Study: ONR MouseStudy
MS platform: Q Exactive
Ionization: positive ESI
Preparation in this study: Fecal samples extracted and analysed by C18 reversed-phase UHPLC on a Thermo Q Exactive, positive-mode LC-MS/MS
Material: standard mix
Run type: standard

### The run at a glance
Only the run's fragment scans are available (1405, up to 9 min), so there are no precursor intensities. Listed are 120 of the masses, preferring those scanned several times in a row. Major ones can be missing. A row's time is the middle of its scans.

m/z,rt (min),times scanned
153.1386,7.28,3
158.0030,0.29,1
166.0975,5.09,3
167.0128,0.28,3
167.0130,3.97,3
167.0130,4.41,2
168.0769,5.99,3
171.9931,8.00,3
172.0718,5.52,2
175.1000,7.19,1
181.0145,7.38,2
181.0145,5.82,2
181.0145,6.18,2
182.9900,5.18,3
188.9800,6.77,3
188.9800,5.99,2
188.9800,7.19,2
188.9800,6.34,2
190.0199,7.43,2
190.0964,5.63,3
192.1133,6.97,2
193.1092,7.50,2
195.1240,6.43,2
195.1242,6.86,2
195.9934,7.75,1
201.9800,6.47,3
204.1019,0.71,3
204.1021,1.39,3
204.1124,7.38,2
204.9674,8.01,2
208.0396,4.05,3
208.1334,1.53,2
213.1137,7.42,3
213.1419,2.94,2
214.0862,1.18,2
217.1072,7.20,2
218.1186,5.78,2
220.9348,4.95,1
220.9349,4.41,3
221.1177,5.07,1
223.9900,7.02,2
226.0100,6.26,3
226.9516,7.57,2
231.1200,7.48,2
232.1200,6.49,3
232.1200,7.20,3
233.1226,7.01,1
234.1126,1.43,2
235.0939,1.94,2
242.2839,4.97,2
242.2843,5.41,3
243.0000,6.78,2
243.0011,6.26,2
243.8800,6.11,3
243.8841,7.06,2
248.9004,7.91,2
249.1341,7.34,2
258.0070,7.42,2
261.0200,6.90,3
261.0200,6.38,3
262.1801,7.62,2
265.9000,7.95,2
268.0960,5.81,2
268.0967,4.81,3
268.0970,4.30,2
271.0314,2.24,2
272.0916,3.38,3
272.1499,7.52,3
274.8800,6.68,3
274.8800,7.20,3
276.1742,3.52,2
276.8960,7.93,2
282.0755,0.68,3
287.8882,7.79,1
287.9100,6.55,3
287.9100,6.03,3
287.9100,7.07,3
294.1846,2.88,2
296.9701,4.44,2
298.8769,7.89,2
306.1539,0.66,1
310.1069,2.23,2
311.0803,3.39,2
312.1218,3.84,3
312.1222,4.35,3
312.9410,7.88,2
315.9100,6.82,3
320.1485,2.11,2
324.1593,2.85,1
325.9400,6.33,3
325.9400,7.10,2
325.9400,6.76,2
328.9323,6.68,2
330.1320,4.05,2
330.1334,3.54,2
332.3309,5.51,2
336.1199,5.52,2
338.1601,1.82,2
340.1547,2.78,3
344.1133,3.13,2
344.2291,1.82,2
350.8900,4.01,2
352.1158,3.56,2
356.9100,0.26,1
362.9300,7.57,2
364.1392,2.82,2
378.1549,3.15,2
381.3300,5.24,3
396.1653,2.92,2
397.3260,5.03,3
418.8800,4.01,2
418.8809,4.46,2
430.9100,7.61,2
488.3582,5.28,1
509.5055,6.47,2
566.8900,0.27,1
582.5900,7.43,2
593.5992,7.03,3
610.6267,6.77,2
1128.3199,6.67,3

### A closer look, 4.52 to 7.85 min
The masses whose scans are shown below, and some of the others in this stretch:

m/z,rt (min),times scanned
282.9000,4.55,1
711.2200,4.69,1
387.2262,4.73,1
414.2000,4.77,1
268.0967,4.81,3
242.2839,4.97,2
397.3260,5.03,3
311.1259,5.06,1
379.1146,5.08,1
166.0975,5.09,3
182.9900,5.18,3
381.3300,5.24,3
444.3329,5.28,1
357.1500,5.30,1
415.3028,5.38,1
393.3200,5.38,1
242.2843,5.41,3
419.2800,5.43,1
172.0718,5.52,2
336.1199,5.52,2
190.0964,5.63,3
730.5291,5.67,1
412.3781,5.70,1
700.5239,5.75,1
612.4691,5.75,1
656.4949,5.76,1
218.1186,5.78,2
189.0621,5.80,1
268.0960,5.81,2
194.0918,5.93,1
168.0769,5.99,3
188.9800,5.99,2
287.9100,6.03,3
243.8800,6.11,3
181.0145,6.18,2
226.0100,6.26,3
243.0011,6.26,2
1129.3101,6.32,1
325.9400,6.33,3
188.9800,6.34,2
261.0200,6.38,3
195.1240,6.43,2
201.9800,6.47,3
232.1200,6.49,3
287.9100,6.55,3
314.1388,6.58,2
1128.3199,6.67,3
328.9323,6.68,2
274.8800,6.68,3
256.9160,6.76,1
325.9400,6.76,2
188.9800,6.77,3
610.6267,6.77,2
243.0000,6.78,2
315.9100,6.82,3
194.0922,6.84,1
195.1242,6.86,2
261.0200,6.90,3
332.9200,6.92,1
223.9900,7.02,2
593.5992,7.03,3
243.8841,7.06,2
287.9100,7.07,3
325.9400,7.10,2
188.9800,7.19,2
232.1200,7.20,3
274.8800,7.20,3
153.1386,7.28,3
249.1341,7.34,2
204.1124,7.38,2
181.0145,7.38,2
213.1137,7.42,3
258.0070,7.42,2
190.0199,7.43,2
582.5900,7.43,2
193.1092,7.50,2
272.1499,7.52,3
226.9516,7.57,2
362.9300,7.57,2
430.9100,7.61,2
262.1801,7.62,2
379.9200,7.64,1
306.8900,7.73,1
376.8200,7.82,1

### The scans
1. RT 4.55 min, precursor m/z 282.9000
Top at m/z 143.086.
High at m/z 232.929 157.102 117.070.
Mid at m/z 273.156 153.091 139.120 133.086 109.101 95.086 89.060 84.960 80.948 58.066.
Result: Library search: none. No confident formula. Small ions: 58.066 C3H8N+.

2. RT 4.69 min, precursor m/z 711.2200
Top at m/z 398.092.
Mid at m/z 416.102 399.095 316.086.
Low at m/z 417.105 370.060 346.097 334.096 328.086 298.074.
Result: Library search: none. Candidate ion formulas, none certain: C26H39N4O19+, score 0.12.

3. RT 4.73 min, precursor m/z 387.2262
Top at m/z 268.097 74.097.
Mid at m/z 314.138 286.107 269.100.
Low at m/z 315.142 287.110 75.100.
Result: Likely formula C22H30N2O4 ([M+H]+, ion C22H31N2O4+). (p = 0.90).
Annotated peaks: m/z 314.138 C18H20NO4+ (C4H11N lost); m/z 286.107 C16H16NO4+; m/z 74.097 C4H12N+

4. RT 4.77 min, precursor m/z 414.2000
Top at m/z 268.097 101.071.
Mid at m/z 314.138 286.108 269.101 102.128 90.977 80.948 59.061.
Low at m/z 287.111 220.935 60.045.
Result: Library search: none. No confident formula. Small ions: 102.128 C6H16N+, 101.071 C4H9N2O+, 59.061 C2H7N2+.

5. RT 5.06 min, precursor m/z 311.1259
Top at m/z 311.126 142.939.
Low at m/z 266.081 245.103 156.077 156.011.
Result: Best ion formula, uncertain: C19H19O4+. This spectrum alone may not be enough to confirm it. Much of the strong signal is not assigned to this ion.

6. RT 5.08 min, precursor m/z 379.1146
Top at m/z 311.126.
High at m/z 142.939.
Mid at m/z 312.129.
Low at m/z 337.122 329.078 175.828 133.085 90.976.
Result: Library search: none. Candidate ion formulas, none certain: C17H24KO7+, score 0.08.

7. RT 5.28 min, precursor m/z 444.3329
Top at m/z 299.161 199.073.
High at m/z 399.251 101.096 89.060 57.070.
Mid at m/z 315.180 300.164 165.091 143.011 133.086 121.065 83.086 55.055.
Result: Ion formula C24H46NO6+; adduct and structure open. (p = 1.00).
Annotated peaks: m/z 315.180 C16H27O6+; m/z 165.091 C10H13O2+; m/z 121.065 C8H9O+; m/z 101.096 C6H13O+; m/z 83.086 C6H11+; m/z 57.070 C4H9+; m/z 55.055 C4H7+

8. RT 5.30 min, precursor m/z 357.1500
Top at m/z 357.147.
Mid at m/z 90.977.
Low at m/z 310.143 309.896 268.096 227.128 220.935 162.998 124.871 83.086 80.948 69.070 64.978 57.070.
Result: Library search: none. No confident formula. Small ions: 83.086 C6H11+, 69.070 C5H9+, 57.070 C4H9+.

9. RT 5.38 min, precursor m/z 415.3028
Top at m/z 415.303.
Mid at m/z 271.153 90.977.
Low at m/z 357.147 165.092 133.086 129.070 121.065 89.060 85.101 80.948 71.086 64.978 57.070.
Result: [M+Na]+ of C21H44O6; a weak lead is 2-[2-[2-[2-(2-undecoxyethoxy)ethoxy]ethoxy]ethoxy]ethanol, CCCCCCCCCCCOCCOCCOCCOCCOCCO or something close to it. Another ion of the same compound would help confirm this. (p = 0.60).
Annotated peaks: m/z 415.303 C21H44NaO6+ (precursor); m/z 271.153 C12H24NaO5+; m/z 165.092 C10H13O2+; m/z 129.070 C10H9+; m/z 121.065 C8H9O+; m/z 85.101 C6H13+; m/z 71.086 C5H11+; m/z 57.070 C4H9+

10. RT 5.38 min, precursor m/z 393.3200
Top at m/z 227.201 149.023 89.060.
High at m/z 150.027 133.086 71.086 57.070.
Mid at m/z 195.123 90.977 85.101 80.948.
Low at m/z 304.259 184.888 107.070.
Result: Appears at about the same time as scan 9, and the two masses fit one molecule, C21H44O6, as [M+Na]+ there and [M+H]+ here. That would make the ion C21H45O6+.
Structure candidates for C21H44O6 [M+H]+, most likely first: 2-[2-[2-[2-(2-undecoxyethoxy)ethoxy]ethoxy]ethoxy]ethanol, CCCCCCCCCCCOCCOCCOCCOCCOCCO: 0.44; CCCCCCCC(C)CCOCCOCCOCCOCCOCCO: 0.06; CCCCCCC(C)CCCOCCOCCOCCOCCOCCO: 0.06; CCCCCC(C)CCCCOCCOCCOCCOCCOCCO: 0.03; CCCCC(C)CCCCCOCCOCCOCCOCCOCCO: 0.03; other: 0.38
Annotated peaks: m/z 195.123 C8H19O5+; m/z 107.070 C4H11O3+; m/z 85.101 C6H13+; m/z 71.086 C5H11+; m/z 57.070 C4H9+

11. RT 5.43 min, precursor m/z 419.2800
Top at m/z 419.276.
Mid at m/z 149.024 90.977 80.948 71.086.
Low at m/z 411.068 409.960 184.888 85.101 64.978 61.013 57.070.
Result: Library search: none. No confident formula. Small ions: 85.101 C6H13+, 71.086 C5H11+, 57.070 C4H9+.

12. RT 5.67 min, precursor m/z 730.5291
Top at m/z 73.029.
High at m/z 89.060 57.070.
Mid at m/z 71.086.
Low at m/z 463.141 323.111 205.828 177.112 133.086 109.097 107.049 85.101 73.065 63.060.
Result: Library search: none. Candidate ion formulas, none certain: C40H76NO8S+, score 0.28; C43H72NO8+, score 0.12. Small ions: 89.060 C4H9O2+, 85.101 C6H13+, 73.065 C4H9O+, 73.029 C3H5O2+, 71.086 C5H11+, 57.070 C4H9+.

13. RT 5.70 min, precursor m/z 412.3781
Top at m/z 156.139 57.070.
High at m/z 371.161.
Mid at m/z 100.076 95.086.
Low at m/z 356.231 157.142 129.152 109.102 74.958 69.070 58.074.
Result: Likely formula C25H49NO3 ([M+H]+, ion C25H50NO3+). (p = 0.71).
Structure candidates for C25H49NO3 [M+H]+, most likely first: Tricosanoylglycine, CCCCCCCCCCCCCCCCCCCCCCC(=O)NCC(=O)O: 0.14; 5-(hexadecanoylamino)-7-methyloctanoic acid, CCCCCCCCCCCCCCCC(=O)NC(CCCC(=O)O)CC(C)C: 0.06; other: 0.80
Annotated peaks: m/z 156.139 C9H18NO+; m/z 109.102 C8H13+; m/z 100.076 C5H10NO+; m/z 95.086 C7H11+; m/z 69.070 C5H9+; m/z 57.070 C4H9+

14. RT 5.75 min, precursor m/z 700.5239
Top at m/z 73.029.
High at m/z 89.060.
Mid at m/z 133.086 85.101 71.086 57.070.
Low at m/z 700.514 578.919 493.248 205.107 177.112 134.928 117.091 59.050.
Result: Likely formula C35H70O12 ([M+NH4]+, ion C35H74NO12+). (p = 0.94).
Structure candidates for C35H70O12 [M+NH4]+, most likely first: CCCCCCCCCCCCOCCOCCOCCOCCOCCOCCOCCOCCOCCOCCC(=O)OCC: 0.10; CCCCCCCCCCCCCOCCOCCOCCOCCOCCOCCOCCOCCOCCOCCC(=O)OC: 0.07; other: 0.83
Annotated peaks: m/z 700.514 C35H74NO12+ (precursor); m/z 205.107 C9H17O5+; m/z 177.112 C8H17O4+; m/z 133.086 C6H13O3+; m/z 117.091 C6H13O2+; m/z 89.060 C4H9O2+; m/z 85.101 C6H13+; m/z 73.029 C3H5O2+; m/z 71.086 C5H11+; m/z 59.050 C3H7O+; m/z 57.070 C4H9+

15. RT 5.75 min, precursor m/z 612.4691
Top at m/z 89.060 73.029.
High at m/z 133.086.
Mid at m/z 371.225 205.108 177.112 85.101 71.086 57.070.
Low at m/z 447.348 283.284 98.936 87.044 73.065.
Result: Likely formula C31H62O10 ([M+NH4]+, ion C31H66NO10+). (p = 0.97).
Annotated peaks: m/z 205.108 C9H17O5+; m/z 177.112 C8H17O4+; m/z 133.086 C6H13O3+; m/z 89.060 C4H9O2+; m/z 85.101 C6H13+; m/z 73.029 C3H5O2+; m/z 71.086 C5H11+; m/z 57.070 C4H9+

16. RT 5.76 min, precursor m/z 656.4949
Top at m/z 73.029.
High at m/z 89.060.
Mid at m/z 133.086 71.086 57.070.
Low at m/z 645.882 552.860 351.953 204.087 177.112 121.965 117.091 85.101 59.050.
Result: Likely formula C33H66O11 ([M+NH4]+, ion C33H70NO11+). (p = 0.92).
Structure candidates for C33H66O11 [M+NH4]+, most likely first: CCCCCCCCCCCCCOCCOCCOCCOCCOCCOCCOCCOCCOCCC(=O)OC: 0.05; CCCCCCCCCCCCCOCCOCCOCCOCCOCCOCCOCCOCCOCCOC(C)=O: 0.05; CCCCCCCCCCOCCOCCOCCOCCOCCOCCOCCOCCOCCC(=O)OC(C)(C)C: 0.03; other: 0.87
Annotated peaks: m/z 204.087 C8H14NO5+; m/z 177.112 C8H17O4+; m/z 133.086 C6H13O3+; m/z 117.091 C6H13O2+; m/z 89.060 C4H9O2+; m/z 85.101 C6H13+; m/z 73.029 C3H5O2+; m/z 71.086 C5H11+; m/z 59.050 C3H7O+; m/z 57.070 C4H9+

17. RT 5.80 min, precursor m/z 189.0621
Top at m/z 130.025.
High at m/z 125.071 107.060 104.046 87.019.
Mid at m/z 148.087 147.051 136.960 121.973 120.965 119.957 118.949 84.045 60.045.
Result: Likely formula C5H8N4O4 ([M+H]+, ion C5H9N4O4+). (p = 0.97).
Annotated peaks: m/z 130.025 C3H4N3O3+ (C2H5NO lost); m/z 87.019 C2H3N2O2+; m/z 84.045 C4H6NO+; m/z 60.045 C2H6NO+

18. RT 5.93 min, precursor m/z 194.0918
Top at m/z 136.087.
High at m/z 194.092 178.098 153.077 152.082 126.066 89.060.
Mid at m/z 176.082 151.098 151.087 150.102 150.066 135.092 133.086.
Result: Best ion formula, uncertain: C9H12N3O2+. (p = 0.85).
Annotated peaks: m/z 194.092 C9H12N3O2+ (precursor); m/z 176.082 C9H10N3O+ (H2O lost); m/z 152.082 C7H10N3O+ (C2H2O lost); m/z 151.087 C8H11N2O+ (HNCO lost); m/z 150.102 C8H12N3+ (CO2 lost); m/z 150.066 C7H8N3O+ (C2H4O lost); m/z 136.087 C7H10N3+ (C2H2O2 lost); m/z 135.092 C8H11N2+ (CHNO2 lost); m/z 126.066 C5H8N3O+ (C4H4O lost)

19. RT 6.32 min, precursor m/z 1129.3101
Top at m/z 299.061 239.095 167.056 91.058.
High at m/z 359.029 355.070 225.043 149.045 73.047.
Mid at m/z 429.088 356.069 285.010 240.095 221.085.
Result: Reads as siloxane background ion. (p = 0.95)

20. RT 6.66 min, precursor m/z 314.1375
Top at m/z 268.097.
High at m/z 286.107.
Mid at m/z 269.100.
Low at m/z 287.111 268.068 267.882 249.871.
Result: [M+H]+ of C18H19NO4, probably Coumarin 314, CCOC(=O)c1cc2cc3c4c(c2oc1=O)CCCN4CCC3. (p = 0.86). Likely class: Coumarins and derivatives.
Structure candidates for C18H19NO4 [M+H]+, most likely first: Coumarin 314, CCOC(=O)c1cc2cc3c4c(c2oc1=O)CCCN4CCC3: 0.86; other: 0.14
Annotated peaks: m/z 286.107 C16H16NO4+ (C2H4 lost); m/z 268.097 C16H14NO3+ (C2H6O lost)

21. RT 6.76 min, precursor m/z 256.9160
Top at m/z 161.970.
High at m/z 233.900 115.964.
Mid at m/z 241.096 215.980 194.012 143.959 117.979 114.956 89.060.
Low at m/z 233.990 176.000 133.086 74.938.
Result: Reads as inorganic or metal-containing ion. (p = 0.80)

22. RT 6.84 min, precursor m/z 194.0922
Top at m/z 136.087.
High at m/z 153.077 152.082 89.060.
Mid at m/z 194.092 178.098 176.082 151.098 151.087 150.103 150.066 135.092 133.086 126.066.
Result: Ion formula C9H12N3O2+; adduct and structure open. (p = 0.98).
Annotated peaks: m/z 194.092 C9H12N3O2+ (precursor); m/z 176.082 C9H10N3O+ (H2O lost); m/z 152.082 C7H10N3O+ (C2H2O lost); m/z 151.087 C8H11N2O+ (HNCO lost); m/z 150.103 C8H12N3+ (CO2 lost); m/z 150.066 C7H8N3O+ (C2H4O lost); m/z 136.087 C7H10N3+ (C2H2O2 lost); m/z 135.092 C8H11N2+ (CHNO2 lost); m/z 126.066 C5H8N3O+ (C4H4O lost)

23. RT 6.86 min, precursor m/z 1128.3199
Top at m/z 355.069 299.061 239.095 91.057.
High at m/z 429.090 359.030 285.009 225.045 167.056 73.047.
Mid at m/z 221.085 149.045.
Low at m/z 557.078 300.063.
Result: Reads as siloxane background ion. (p = 0.95)

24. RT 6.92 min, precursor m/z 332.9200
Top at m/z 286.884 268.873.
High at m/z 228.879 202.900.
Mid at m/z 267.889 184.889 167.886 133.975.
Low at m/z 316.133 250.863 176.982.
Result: Reads as inorganic or metal-containing ion. (p = 0.80)

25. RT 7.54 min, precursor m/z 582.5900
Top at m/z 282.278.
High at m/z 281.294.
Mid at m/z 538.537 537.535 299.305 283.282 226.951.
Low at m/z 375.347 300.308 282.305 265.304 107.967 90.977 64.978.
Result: Likely N-[2-(hexadecanoylamino)ethyl]octadecanamide, CCCCCCCCCCCCCCCCCC(=O)NCCNC(=O)CCCCCCCCCCCCCCC or a close isomer (C36H72N2O2, [M+NH4]+). (p = 0.72).
Annotated peaks: m/z 537.535 C34H69N2O2+ (C2H7N lost); m/z 299.305 C18H39N2O+; m/z 282.278 C18H36NO+; m/z 281.294 C18H37N2+

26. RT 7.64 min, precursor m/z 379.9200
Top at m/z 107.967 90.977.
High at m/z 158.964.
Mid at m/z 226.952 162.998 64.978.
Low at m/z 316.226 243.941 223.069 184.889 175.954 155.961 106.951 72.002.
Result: Reads as inorganic or metal-containing ion. (p = 0.80)

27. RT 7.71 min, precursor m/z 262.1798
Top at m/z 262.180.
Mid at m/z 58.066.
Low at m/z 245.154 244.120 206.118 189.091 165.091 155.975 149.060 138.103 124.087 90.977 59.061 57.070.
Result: Ion formula C16H24NO2+; adduct and structure open. (p = 1.00).
Annotated peaks: m/z 262.180 C16H24NO2+ (precursor); m/z 245.154 C16H21O2+ (NH3 lost); m/z 206.118 C12H16NO2+ (C4H8 lost); m/z 189.091 C12H13O2+ (C4H11N lost); m/z 165.091 C10H13O2+ (C6H11N lost); m/z 149.060 C9H9O2+; m/z 58.066 C3H8N+; m/z 57.070 C4H9+

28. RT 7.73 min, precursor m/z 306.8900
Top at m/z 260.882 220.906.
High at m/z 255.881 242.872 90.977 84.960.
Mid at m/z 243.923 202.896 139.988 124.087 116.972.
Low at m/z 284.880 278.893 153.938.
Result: Reads as inorganic or metal-containing ion. (p = 0.80)

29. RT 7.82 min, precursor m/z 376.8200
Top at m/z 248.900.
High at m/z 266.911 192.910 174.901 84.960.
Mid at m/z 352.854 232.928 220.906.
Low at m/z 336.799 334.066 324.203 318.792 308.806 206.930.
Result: Reads as inorganic or metal-containing ion. (p = 0.80)

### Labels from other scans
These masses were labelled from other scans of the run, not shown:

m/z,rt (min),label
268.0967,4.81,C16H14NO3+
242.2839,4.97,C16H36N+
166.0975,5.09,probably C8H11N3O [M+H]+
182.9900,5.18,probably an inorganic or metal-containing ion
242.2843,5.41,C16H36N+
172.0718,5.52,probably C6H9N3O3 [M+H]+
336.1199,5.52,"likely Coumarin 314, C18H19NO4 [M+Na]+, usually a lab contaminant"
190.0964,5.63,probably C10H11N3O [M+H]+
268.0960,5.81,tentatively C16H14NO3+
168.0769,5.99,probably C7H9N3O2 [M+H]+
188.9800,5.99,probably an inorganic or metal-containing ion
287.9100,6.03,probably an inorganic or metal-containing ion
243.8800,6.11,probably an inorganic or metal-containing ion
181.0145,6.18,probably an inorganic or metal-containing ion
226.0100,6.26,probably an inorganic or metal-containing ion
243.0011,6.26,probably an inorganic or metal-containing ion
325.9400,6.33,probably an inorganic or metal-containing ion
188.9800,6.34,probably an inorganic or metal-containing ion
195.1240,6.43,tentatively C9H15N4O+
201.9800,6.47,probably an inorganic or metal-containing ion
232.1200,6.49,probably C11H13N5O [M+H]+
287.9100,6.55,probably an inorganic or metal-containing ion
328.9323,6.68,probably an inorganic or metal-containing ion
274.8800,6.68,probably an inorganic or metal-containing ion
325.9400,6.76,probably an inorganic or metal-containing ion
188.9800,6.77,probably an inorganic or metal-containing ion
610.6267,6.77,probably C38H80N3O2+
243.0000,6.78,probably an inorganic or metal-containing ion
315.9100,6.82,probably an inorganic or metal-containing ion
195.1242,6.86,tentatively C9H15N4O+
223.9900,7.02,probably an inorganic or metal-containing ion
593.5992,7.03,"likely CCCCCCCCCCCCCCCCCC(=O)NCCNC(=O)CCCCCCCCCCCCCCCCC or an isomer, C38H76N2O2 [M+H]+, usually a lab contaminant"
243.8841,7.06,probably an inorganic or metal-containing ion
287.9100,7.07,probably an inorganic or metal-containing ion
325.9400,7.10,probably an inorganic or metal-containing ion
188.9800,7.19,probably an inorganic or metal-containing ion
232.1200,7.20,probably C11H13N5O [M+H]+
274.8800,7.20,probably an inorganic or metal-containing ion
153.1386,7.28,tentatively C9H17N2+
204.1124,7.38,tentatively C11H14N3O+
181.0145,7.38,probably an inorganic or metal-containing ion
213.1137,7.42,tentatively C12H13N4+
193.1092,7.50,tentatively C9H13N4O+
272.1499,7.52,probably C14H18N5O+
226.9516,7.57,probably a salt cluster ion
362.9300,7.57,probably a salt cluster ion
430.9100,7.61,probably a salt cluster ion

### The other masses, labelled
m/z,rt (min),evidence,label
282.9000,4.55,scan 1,unassigned
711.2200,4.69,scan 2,unassigned
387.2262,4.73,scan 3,probably C22H30N2O4 [M+H]+
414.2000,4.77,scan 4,unassigned
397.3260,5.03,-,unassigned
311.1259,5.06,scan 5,tentatively C19H19O4+ (the spectrum may be mixed)
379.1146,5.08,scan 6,unassigned
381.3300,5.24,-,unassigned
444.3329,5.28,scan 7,"C24H46NO6+, in a PEG-type series, so probably a contaminant"
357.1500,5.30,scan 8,unassigned
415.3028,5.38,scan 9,"tentatively 2-[2-[2-[2-(2-undecoxyethoxy)ethoxy]ethoxy]ethoxy]ethanol or an isomer, C21H44O6 [M+Na]+, usually a lab contaminant"
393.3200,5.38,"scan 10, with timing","probably [M+H]+ of the molecule that gives 415.3028 (C21H44O6), usually a lab contaminant"
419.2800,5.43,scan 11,unassigned
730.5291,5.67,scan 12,unassigned
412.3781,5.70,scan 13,probably C25H49NO3 [M+H]+
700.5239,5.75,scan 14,"probably C35H70O12 [M+NH4]+, in a PEG-type series, so probably a contaminant"
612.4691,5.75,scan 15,"probably C31H62O10 [M+NH4]+, in a PEG-type series, so probably a contaminant"
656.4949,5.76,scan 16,"probably C33H66O11 [M+NH4]+, in a PEG-type series, so probably a contaminant"
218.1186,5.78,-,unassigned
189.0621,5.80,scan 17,probably C5H8N4O4 [M+H]+
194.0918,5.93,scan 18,tentatively C9H12N3O2+
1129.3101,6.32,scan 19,probably a siloxane background ion
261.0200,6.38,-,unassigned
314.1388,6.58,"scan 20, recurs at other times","likely Coumarin 314, C18H19NO4 [M+H]+, usually a lab contaminant (perhaps background, or a peak's tail)"
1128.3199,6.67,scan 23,probably a siloxane background ion
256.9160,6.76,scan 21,probably an inorganic or metal-containing ion
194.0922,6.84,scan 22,C9H12N3O2+
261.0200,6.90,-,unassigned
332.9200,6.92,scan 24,probably an inorganic or metal-containing ion
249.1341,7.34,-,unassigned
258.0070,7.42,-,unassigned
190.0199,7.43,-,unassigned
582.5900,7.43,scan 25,"likely N-[2-(hexadecanoylamino)ethyl]octadecanamide or an isomer, C36H72N2O2 [M+NH4]+, usually a lab contaminant"
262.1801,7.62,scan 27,C16H24NO2+
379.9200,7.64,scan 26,probably an inorganic or metal-containing ion
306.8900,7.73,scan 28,probably an inorganic or metal-containing ion
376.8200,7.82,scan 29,probably an inorganic or metal-containing ion

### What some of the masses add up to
- At 5.38 min, 2 masses probably come from one molecule, tentatively 2-[2-[2-[2-(2-undecoxyethoxy)ethoxy]ethoxy]ethoxy]ethanol or an isomer (C21H44O6), usually a lab contaminant: 415.3028 [M+Na]+ and 393.3200 [M+H]+.